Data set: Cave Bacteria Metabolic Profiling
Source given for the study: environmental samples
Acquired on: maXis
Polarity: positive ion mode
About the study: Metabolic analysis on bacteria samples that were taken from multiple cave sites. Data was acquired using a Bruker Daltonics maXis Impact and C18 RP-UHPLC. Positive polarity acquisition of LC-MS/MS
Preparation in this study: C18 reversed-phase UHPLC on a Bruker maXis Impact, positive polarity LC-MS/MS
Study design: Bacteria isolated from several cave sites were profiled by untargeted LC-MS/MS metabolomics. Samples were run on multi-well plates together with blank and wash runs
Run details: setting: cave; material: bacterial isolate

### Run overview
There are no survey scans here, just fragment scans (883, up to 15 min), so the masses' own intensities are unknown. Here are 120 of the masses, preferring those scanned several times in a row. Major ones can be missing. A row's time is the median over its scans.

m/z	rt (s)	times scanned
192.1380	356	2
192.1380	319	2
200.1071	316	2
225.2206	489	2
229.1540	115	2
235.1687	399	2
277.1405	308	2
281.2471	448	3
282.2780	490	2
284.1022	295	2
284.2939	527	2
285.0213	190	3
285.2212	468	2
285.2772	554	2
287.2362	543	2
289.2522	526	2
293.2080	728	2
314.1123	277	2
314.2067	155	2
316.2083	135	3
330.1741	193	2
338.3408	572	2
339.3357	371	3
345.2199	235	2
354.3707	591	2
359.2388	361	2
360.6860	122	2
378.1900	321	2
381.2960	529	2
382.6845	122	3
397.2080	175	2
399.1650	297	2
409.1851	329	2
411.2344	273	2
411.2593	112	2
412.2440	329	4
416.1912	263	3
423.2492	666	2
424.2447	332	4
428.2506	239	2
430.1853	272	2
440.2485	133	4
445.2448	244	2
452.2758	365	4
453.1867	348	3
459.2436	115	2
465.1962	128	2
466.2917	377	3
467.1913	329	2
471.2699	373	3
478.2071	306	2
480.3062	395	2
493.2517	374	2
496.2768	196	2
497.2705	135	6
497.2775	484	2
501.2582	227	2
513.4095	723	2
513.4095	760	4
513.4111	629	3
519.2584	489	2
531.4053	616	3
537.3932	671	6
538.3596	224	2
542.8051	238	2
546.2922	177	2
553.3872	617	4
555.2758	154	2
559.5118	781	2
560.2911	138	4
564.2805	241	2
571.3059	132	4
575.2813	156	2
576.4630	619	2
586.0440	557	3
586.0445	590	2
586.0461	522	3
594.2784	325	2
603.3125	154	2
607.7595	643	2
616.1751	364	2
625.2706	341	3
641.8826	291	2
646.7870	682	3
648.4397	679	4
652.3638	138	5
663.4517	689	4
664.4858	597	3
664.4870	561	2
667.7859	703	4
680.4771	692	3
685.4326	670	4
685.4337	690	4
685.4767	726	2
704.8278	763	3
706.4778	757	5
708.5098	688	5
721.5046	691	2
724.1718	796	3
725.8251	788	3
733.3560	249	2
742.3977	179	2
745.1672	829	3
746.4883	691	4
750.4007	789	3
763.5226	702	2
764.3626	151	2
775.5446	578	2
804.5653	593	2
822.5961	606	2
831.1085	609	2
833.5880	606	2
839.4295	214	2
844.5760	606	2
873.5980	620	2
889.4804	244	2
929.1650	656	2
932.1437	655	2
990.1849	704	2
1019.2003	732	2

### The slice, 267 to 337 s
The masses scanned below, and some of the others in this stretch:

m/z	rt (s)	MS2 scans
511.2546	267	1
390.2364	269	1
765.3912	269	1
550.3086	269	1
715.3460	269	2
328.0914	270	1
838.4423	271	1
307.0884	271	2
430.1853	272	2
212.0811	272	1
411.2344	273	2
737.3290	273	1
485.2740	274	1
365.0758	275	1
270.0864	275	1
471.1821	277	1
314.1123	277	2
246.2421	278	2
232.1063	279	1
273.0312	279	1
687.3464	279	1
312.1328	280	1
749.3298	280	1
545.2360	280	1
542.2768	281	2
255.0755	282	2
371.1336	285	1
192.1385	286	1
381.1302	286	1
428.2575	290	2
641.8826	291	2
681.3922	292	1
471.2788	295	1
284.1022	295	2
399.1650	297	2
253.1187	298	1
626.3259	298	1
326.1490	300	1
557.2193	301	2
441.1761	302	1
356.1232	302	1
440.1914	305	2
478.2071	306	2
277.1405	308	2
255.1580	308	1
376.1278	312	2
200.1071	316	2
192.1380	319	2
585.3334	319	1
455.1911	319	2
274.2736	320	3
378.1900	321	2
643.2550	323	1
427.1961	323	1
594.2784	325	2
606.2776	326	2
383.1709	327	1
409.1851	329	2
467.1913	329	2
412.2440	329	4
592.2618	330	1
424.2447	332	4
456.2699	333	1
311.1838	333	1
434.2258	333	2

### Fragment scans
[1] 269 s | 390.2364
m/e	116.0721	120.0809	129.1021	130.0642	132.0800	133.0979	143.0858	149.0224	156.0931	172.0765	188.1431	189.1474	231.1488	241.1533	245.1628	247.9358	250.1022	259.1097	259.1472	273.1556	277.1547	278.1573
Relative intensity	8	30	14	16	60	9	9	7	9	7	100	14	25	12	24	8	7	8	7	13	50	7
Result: Best ion formula, uncertain: C21H32N3O4+.
Fragment ions: 116.0721: C5H10NO2+; 120.0809: C8H10N+; 129.1021: C6H13N2O+; 130.0642: C9H8N+; 132.0800: C9H10N+; 133.0979: C5H13N2O2+; 143.0858: C11H11+; 149.0224: C8H5O3+; 172.0765: C11H10NO+; 188.1431: C13H18N+; 231.1488: C14H19N2O+; 241.1533: C12H21N2O3+; 259.1097: C14H15N2O3+; 277.1547: C15H21N2O3+

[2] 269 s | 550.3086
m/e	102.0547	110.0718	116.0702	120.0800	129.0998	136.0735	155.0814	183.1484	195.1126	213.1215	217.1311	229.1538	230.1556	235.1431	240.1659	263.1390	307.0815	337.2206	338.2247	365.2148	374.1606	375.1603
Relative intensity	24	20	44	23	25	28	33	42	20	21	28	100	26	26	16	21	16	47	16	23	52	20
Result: Low-mass fragments fit 116.0702 C5H10NO2+, 102.0547 C4H8NO2+.

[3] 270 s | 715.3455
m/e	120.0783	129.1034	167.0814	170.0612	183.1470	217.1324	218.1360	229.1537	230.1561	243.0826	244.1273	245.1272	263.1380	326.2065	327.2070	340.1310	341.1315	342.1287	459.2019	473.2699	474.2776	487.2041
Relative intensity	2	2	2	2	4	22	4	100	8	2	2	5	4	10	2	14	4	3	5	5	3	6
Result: Likely formula C35H50N6O8S ([M+H]+, ion C35H51N6O8S+).
Fragment ions: 217.1324: C13H17N2O+; 229.1537: C11H21N2O3+

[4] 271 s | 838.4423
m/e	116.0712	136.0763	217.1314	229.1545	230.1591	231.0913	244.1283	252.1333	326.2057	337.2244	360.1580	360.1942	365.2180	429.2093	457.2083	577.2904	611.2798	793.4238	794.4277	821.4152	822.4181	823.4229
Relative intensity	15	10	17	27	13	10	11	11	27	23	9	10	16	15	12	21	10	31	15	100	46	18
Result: Neutral losses: NH3 to 821.4152, CH3NO to 793.4238. Low-mass fragments fit 116.0712 C5H10NO2+.

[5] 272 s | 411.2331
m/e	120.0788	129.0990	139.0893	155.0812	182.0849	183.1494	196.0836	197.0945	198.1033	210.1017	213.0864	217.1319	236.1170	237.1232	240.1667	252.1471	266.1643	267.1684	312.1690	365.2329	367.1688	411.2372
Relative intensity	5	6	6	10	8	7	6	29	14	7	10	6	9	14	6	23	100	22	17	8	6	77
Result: Tentative formulas, best first: C17H35N2O9+, score 0.13.

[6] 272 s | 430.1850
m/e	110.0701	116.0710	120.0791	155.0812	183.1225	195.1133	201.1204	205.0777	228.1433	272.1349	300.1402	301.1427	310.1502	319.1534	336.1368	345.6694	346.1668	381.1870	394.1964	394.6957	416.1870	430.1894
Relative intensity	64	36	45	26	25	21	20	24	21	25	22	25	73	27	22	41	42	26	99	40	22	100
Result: Neutral losses: C5H7NO3 to 301.1427. Low-mass fragments fit 116.0710 C5H10NO2+.

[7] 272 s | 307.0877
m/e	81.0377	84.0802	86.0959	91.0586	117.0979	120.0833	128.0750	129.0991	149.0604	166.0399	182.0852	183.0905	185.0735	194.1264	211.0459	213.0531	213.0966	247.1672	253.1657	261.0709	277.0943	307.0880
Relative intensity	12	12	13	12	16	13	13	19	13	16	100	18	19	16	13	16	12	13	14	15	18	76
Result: Low-mass fragments fit 86.0959 C5H12N+, 84.0802 C5H10N+.

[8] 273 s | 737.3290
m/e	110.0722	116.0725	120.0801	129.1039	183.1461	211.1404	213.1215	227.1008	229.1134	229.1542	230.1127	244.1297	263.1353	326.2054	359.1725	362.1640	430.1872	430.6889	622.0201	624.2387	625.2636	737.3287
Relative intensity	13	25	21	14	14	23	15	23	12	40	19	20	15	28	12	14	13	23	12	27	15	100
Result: Appears at about the same time as scan 3, and together they fit one molecule, C35H50N6O8S, as [M+H]+ there and [M+Na]+ here. That would make the ion C35H50N6NaO8S+.
Fragment ions: 110.0722: C5H8N3+; 116.0725: C5H10NO2+; 129.1039: C6H13N2O+; 183.1461: C8H20N2NaO+; 737.3287: precursor

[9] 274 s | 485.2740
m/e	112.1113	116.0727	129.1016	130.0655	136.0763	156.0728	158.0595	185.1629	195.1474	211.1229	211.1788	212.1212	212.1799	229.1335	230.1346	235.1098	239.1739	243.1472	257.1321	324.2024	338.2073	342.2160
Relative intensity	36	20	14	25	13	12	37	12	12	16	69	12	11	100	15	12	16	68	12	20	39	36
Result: Likely formula C26H36N4O5 ([M+H]+, ion C26H37N4O5+).
Fragment ions: 112.1113: C7H14N+; 129.1016: C6H13N2O+; 130.0655: C9H8N+; 136.0763: C8H10NO+; 158.0595: C10H8NO+; 185.1629: C10H21N2O+; 211.1229: C14H15N2+; 211.1788: C12H23N2O+; 229.1335: C14H17N2O+; 257.1321: C20H17+; 338.2073: C17H28N3O4+; 342.2160: C20H28N3O2+

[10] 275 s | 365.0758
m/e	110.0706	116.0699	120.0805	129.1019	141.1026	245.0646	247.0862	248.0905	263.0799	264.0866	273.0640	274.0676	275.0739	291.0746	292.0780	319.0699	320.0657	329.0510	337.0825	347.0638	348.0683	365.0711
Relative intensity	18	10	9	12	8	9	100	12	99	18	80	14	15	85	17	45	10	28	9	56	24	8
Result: Best ion formula, uncertain: C19H13N2O6+.
Fragment ions: 247.0862: C16H11N2O+; 263.0799: C16H11N2O2+; 273.0640: C17H9N2O2+ loss of C2H4O4; 291.0746: C17H11N2O3+ loss of C2H2O3; 319.0699: C18H11N2O4+ loss of CH2O2; 337.0825: C18H13N2O5+ loss of CO; 347.0638: C19H11N2O5+ loss of H2O

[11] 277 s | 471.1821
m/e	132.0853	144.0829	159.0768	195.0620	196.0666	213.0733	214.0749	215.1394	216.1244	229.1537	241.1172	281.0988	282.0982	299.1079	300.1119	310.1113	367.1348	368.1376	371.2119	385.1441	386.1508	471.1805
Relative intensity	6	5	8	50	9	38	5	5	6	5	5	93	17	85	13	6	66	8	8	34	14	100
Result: Likely CC(O)CC(=O)OC(C)CC(=O)OC(C)CC(=O)OC(C)CC(=O)OC(C)CC(=O)O (C20H32O11, [M+Na]+). A better scan would help confirm this.
Fragment ions: 159.0768: C9H12NaO+; 195.0620: C8H12NaO4+; 213.0733: C8H14NaO5+; 215.1394: C13H20NaO+; 229.1537: C14H22NaO+; 241.1172: C14H18NaO2+; 299.1079: C12H20NaO7+; 385.1441: C16H26NaO9+ loss of C4H6O2; 471.1805: precursor
Ranked candidates for C20H32O11 [M+Na]+: CC(O)CC(=O)OC(C)CC(=O)OC(C)CC(=O)OC(C)CC(=O)OC(C)CC(=O)O (0.72); other (0.28)

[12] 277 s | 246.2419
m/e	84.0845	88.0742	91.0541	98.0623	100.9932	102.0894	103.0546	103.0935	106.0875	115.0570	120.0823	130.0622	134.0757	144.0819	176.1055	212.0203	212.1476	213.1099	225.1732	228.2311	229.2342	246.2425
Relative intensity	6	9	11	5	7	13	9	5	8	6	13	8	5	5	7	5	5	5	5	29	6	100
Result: Best ion formula, uncertain: C14H32NO2+.

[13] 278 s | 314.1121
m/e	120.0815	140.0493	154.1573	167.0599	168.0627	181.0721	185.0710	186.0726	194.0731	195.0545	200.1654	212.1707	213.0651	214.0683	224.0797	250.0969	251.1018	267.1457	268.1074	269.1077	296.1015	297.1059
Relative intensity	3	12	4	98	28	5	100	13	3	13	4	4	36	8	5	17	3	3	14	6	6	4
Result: Tentatively CC(O)C(NC(=O)c1cc2c(cn1)[nH]c1ccccc12)C(=O)O (C16H15N3O4, [M+H]+).
Fragment ions: 140.0493: C10H6N+; 167.0599: C11H7N2+; 185.0710: C11H9N2O+; 195.0545: C12H7N2O+; 213.0651: C12H9N2O2+; 250.0969: C15H12N3O+ loss of CH2O2 + H2O; 268.1074: C15H14N3O2+ loss of CH2O2; 296.1015: C16H14N3O3+ loss of H2O
Ranked candidates for C16H15N3O4 [M+H]+: CC(O)C(NC(=O)c1cc2c(cn1)[nH]c1ccccc12)C(=O)O (0.60); CC(O)C(NC(=O)c1nccc2c1[nH]c1ccccc12)C(=O)O (in silico) (0.04); other (0.36)

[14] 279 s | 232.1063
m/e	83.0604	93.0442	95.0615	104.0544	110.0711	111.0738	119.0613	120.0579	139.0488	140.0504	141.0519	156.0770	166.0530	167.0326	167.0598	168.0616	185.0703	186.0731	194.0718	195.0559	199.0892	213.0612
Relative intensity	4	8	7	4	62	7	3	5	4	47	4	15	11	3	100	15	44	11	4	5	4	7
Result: Tentative formulas, best first: C12H14N3O2+, score 0.15. Low-mass fragments fit 95.0615 C5H7N2+.

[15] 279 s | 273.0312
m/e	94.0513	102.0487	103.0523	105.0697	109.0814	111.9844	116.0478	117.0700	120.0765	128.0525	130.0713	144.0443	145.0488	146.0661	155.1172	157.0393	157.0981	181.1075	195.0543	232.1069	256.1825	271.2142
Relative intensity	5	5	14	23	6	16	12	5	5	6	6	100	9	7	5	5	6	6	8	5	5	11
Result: Tentatively Indolokine A5, O=C(O)c1csc(C(=O)c2c[nH]c3ccccc23)n1 (C13H8N2O3S, [M+H]+).
Fragment ions: 111.9844: C4H2NOS+; 116.0478: C8H6N+; 144.0443: C9H6NO+; 157.0393: C9H5N2O+; 195.0543: C12H7N2O+ loss of CH2O2S
Ranked candidates for C13H8N2O3S [M+H]+: Indolokine A5, O=C(O)c1csc(C(=O)c2c[nH]c3ccccc23)n1 (0.68); other (0.32)

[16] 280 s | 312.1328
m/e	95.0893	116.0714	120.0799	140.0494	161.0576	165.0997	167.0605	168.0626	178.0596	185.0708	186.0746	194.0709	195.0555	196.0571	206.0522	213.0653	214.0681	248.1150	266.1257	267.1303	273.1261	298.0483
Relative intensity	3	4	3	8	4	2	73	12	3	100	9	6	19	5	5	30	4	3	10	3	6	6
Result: Tentatively CC(C)C(NC(=O)c1cc2c(cn1)[nH]c1ccccc12)C(=O)O (C17H17N3O3, [M+H]+).
Fragment ions: 140.0494: C10H6N+; 167.0605: C11H7N2+; 185.0708: C11H9N2O+; 194.0709: C12H8N3+; 195.0555: C12H7N2O+; 213.0653: C12H9N2O2+ loss of C5H9NO; 273.1261: C15H17N2O3+ loss of C2HN
Ranked candidates for C17H17N3O3 [M+H]+: CC(C)C(NC(=O)c1cc2c(cn1)[nH]c1ccccc12)C(=O)O (0.55); CC(C)C(NC(=O)c1nccc2c1[nH]c1ccccc12)C(=O)O (in silico) (0.05); other (0.40)

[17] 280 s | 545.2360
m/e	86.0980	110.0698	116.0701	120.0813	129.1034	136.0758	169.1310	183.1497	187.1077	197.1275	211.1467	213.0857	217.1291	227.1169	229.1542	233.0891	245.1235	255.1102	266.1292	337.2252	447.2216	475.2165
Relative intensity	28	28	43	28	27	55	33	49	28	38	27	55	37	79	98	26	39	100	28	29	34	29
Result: Low-mass fragments fit 120.0813 C8H10N+, 116.0701 C5H10NO2+, 86.0980 C5H12N+.

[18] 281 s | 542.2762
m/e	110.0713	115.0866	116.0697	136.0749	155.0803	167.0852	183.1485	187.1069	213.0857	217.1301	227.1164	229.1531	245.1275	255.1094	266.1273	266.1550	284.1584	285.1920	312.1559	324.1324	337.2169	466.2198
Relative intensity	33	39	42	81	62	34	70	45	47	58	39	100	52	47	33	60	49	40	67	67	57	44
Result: Low-mass fragments fit 116.0697 C5H10NO2+, 115.0866 C5H11N2O+.

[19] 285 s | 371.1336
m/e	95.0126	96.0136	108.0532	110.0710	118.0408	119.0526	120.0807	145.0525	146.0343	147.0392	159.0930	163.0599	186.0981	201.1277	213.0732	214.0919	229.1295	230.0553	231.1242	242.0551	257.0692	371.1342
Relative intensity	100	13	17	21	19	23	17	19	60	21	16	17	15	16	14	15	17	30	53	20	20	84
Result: Unknown.

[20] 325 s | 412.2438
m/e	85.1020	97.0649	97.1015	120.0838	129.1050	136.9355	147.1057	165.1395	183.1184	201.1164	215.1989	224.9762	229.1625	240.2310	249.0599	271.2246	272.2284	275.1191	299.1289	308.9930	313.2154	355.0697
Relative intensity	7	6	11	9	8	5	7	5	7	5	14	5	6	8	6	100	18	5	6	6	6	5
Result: LPE 13:0, C18H38NO7P, [M+H]+; lysophosphatidylethanolamine by its class-specific fragments.
Fragment ions: 85.1020: C6H13+; 97.0649: C6H9O+; 97.1015: C7H13+; 183.1184: C14H15+; 215.1989: C13H27O2+; 240.2310: C15H30NO+; 271.2246: C16H31O3+; 299.1289: C11H24O7P+; 313.2154: C14H34O5P+ loss of C4H5NO2

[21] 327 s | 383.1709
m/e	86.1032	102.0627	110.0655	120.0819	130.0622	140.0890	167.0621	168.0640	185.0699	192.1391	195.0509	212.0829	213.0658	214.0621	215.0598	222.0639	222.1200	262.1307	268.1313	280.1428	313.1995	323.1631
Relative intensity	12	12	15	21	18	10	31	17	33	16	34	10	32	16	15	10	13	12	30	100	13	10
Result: [M+H]+ of C20H22N4O4; a weak lead is CC(NC(=O)C(NC(=O)c1cc2c(cn1)[nH]c1ccccc12)C(C)C)C(=O)O or something close to it. A better scan would help confirm this.
Fragment ions: 120.0819: C8H10N+; 130.0622: C4H8N3O2+; 167.0621: C11H7N2+; 185.0699: C11H9N2O+; 192.1391: C12H18NO+; 195.0509: C7H7N4O3+; 212.0829: C12H10N3O+; 213.0658: C12H9N2O2+; 214.0621: C11H8N3O2+; 280.1428: C17H18N3O+

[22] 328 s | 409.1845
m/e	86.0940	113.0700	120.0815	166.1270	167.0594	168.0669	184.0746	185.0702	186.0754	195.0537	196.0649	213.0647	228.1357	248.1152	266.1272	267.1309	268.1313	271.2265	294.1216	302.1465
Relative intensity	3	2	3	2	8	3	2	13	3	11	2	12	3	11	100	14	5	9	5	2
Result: [M+H]+ of C22H24N4O4; a weak lead is CC(C)C(NC(=O)c1cc2c(cn1)[nH]c1ccccc12)C(=O)N1CCCC1C(=O)O or something close to it.
Fragment ions: 167.0594: C11H7N2+; 185.0702: C11H9N2O+; 213.0647: C12H9N2O2+; 266.1272: C16H16N3O+; 294.1216: C17H16N3O2+

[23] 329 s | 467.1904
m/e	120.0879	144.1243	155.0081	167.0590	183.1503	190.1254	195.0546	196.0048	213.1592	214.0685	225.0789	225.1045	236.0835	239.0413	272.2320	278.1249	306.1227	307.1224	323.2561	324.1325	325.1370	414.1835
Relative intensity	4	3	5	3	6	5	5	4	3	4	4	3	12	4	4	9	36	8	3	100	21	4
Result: Likely formula C24H26N4O6 ([M+H]+, ion C24H27N4O6+). A better scan would help confirm this.
Fragment ions: 155.0081: C5H3N2O4+; 183.1503: C10H19N2O+; 195.0546: C12H7N2O+; 236.0835: C14H10N3O+; 239.0413: C8H7N4O5+; 306.1227: C18H16N3O2+; 324.1325: C18H18N3O3+
Ranked candidates for C24H26N4O6 [M+H]+: CC(C)CC(NC(=O)c1nc(C(=O)O)cc2c1[nH]c1ccccc12)C(=O)N1CCCC1C(=O)O (in silico) (0.10); other (0.90)

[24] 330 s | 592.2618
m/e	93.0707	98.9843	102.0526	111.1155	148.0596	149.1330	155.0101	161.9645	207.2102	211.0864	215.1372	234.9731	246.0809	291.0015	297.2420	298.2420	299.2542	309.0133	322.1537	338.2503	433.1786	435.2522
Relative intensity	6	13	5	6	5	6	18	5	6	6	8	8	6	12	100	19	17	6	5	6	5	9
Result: Low-mass fragments fit 111.1155 C8H15+, 93.0707 C7H9+.

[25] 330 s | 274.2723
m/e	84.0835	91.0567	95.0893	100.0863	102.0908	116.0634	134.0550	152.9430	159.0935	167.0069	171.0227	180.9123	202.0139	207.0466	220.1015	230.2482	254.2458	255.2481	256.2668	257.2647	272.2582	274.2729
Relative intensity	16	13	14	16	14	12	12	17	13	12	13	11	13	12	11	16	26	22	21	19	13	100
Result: Best ion formula, uncertain: C16H36NO2+. A better scan would help confirm this. Some main peaks are unassigned, so the spectrum may be mixed.

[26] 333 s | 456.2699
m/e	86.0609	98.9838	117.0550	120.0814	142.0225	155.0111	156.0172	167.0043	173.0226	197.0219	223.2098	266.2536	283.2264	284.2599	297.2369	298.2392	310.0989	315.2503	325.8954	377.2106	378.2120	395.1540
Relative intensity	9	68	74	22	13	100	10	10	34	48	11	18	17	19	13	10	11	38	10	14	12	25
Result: Ion formula C20H43NO8P+; adduct and structure open. A better scan would help confirm this.
Fragment ions: 86.0609: C4H8NO+; 98.9838: H4O4P+; 117.0550: C5H9O3+; 120.0814: C8H10N+; 283.2264: C17H31O3+; 284.2599: C17H34NO2+; 298.2392: C17H32NO3+; 315.2503: C18H35O4+; 377.2106: C18H34O6P+

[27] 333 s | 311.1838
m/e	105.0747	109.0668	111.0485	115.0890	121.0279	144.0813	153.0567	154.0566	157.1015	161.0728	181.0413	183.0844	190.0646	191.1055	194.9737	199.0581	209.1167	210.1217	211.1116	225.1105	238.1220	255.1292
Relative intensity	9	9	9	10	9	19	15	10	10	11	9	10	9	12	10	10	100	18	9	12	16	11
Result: Likely formula C17H26O5 ([M+H]+, ion C17H27O5+). A better scan would help confirm this.
Fragment ions: 121.0279: C7H5O2+; 157.1015: C12H13+; 191.1055: C12H15O2+; 199.0581: C9H11O5+; 209.1167: C12H17O3+; 211.1116: C15H15O+; 225.1105: C12H17O4+ loss of C5H10O

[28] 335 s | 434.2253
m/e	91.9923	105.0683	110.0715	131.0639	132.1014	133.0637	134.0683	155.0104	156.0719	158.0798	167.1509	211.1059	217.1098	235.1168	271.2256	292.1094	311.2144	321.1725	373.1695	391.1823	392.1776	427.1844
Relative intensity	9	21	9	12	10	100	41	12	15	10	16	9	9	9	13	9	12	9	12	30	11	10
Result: Comes out with scan 20, and the two masses fit one molecule, C18H38NO7P, as [M+H]+ there and [M+Na]+ here. A weak lead: LPE 13:0, C18H38NO7P, [M+Na]+. A better scan would help confirm this.
Fragment ions: 132.1014: C6H14NO2+; 271.2256: C16H31O3+; 391.1823: C16H33NaO7P+ loss of C2H5N; 392.1776: C15H32NNaO7P+ loss of C3H6

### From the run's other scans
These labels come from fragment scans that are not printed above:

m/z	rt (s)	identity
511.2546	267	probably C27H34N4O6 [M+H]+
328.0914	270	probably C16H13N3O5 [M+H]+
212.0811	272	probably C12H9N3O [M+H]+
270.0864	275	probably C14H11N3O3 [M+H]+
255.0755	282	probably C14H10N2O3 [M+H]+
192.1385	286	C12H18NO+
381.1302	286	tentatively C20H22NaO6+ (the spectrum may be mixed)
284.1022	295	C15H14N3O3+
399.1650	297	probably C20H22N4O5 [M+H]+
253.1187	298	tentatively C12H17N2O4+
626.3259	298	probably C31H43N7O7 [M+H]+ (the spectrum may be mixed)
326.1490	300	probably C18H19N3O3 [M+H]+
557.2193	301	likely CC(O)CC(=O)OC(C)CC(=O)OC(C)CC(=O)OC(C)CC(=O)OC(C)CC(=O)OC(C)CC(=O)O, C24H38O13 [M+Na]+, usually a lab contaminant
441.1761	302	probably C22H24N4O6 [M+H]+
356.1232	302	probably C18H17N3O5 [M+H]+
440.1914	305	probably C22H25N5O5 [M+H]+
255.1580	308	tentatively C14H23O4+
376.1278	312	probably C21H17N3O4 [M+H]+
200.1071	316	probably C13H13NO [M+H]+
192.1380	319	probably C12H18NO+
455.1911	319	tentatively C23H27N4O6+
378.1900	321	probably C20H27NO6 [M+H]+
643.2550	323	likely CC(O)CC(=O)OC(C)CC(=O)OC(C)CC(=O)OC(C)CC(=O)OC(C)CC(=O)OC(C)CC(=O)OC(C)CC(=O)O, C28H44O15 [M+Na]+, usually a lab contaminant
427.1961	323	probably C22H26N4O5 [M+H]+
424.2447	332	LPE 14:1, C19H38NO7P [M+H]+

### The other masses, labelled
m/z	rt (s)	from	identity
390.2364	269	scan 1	tentatively C21H32N3O4+
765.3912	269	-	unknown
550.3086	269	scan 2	unknown
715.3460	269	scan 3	probably C35H50N6O8S [M+H]+
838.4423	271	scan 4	unknown
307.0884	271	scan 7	unknown
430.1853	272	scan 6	unknown
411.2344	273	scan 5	unknown
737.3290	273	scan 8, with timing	probably [M+Na]+ of the molecule that gives 715.3460 (C35H50N6O8S)
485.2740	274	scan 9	probably C26H36N4O5 [M+H]+
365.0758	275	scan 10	tentatively C19H13N2O6+
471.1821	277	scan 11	likely CC(O)CC(=O)OC(C)CC(=O)OC(C)CC(=O)OC(C)CC(=O)OC(C)CC(=O)O, C20H32O11 [M+Na]+
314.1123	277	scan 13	tentatively CC(O)C(NC(=O)c1cc2c(cn1)[nH]c1ccccc12)C(=O)O, C16H15N3O4 [M+H]+
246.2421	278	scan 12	tentatively C14H32NO2+
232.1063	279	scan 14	unknown
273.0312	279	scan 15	tentatively Indolokine A5, C13H8N2O3S [M+H]+
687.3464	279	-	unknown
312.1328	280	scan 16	tentatively CC(C)C(NC(=O)c1cc2c(cn1)[nH]c1ccccc12)C(=O)O, C17H17N3O3 [M+H]+
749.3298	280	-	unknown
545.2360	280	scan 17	unknown
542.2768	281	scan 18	unknown
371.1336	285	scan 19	unknown
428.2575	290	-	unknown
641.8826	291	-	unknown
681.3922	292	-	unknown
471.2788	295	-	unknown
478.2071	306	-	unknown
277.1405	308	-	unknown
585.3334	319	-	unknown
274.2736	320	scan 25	tentatively C16H36NO2+ (the spectrum may be mixed)
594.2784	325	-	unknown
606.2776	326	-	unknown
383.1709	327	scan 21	tentatively CC(NC(=O)C(NC(=O)c1cc2c(cn1)[nH]c1ccccc12)C(C)C)C(=O)O or an isomer, C20H22N4O4 [M+H]+
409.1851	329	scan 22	tentatively CC(C)C(NC(=O)c1cc2c(cn1)[nH]c1ccccc12)C(=O)N1CCCC1C(=O)O or an isomer, C22H24N4O4 [M+H]+
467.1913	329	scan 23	probably C24H26N4O6 [M+H]+
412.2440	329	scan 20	LPE 13:0, C18H38NO7P [M+H]+
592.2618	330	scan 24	unknown
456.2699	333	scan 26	probably C20H43NO8P+
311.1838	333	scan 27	probably C17H26O5 [M+H]+
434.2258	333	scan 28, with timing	probably [M+Na]+ of the molecule that gives 412.2440 (LPE 13:0)

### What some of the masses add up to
- At 269 s, 2 masses probably come from one molecule, C35H50N6O8S: 715.3460 [M+H]+ and 737.3290 [M+Na]+.
- At 329 s, 2 masses probably come from one molecule, LPE 13:0 (C18H38NO7P): 412.2440 [M+H]+ and 434.2258 [M+Na]+.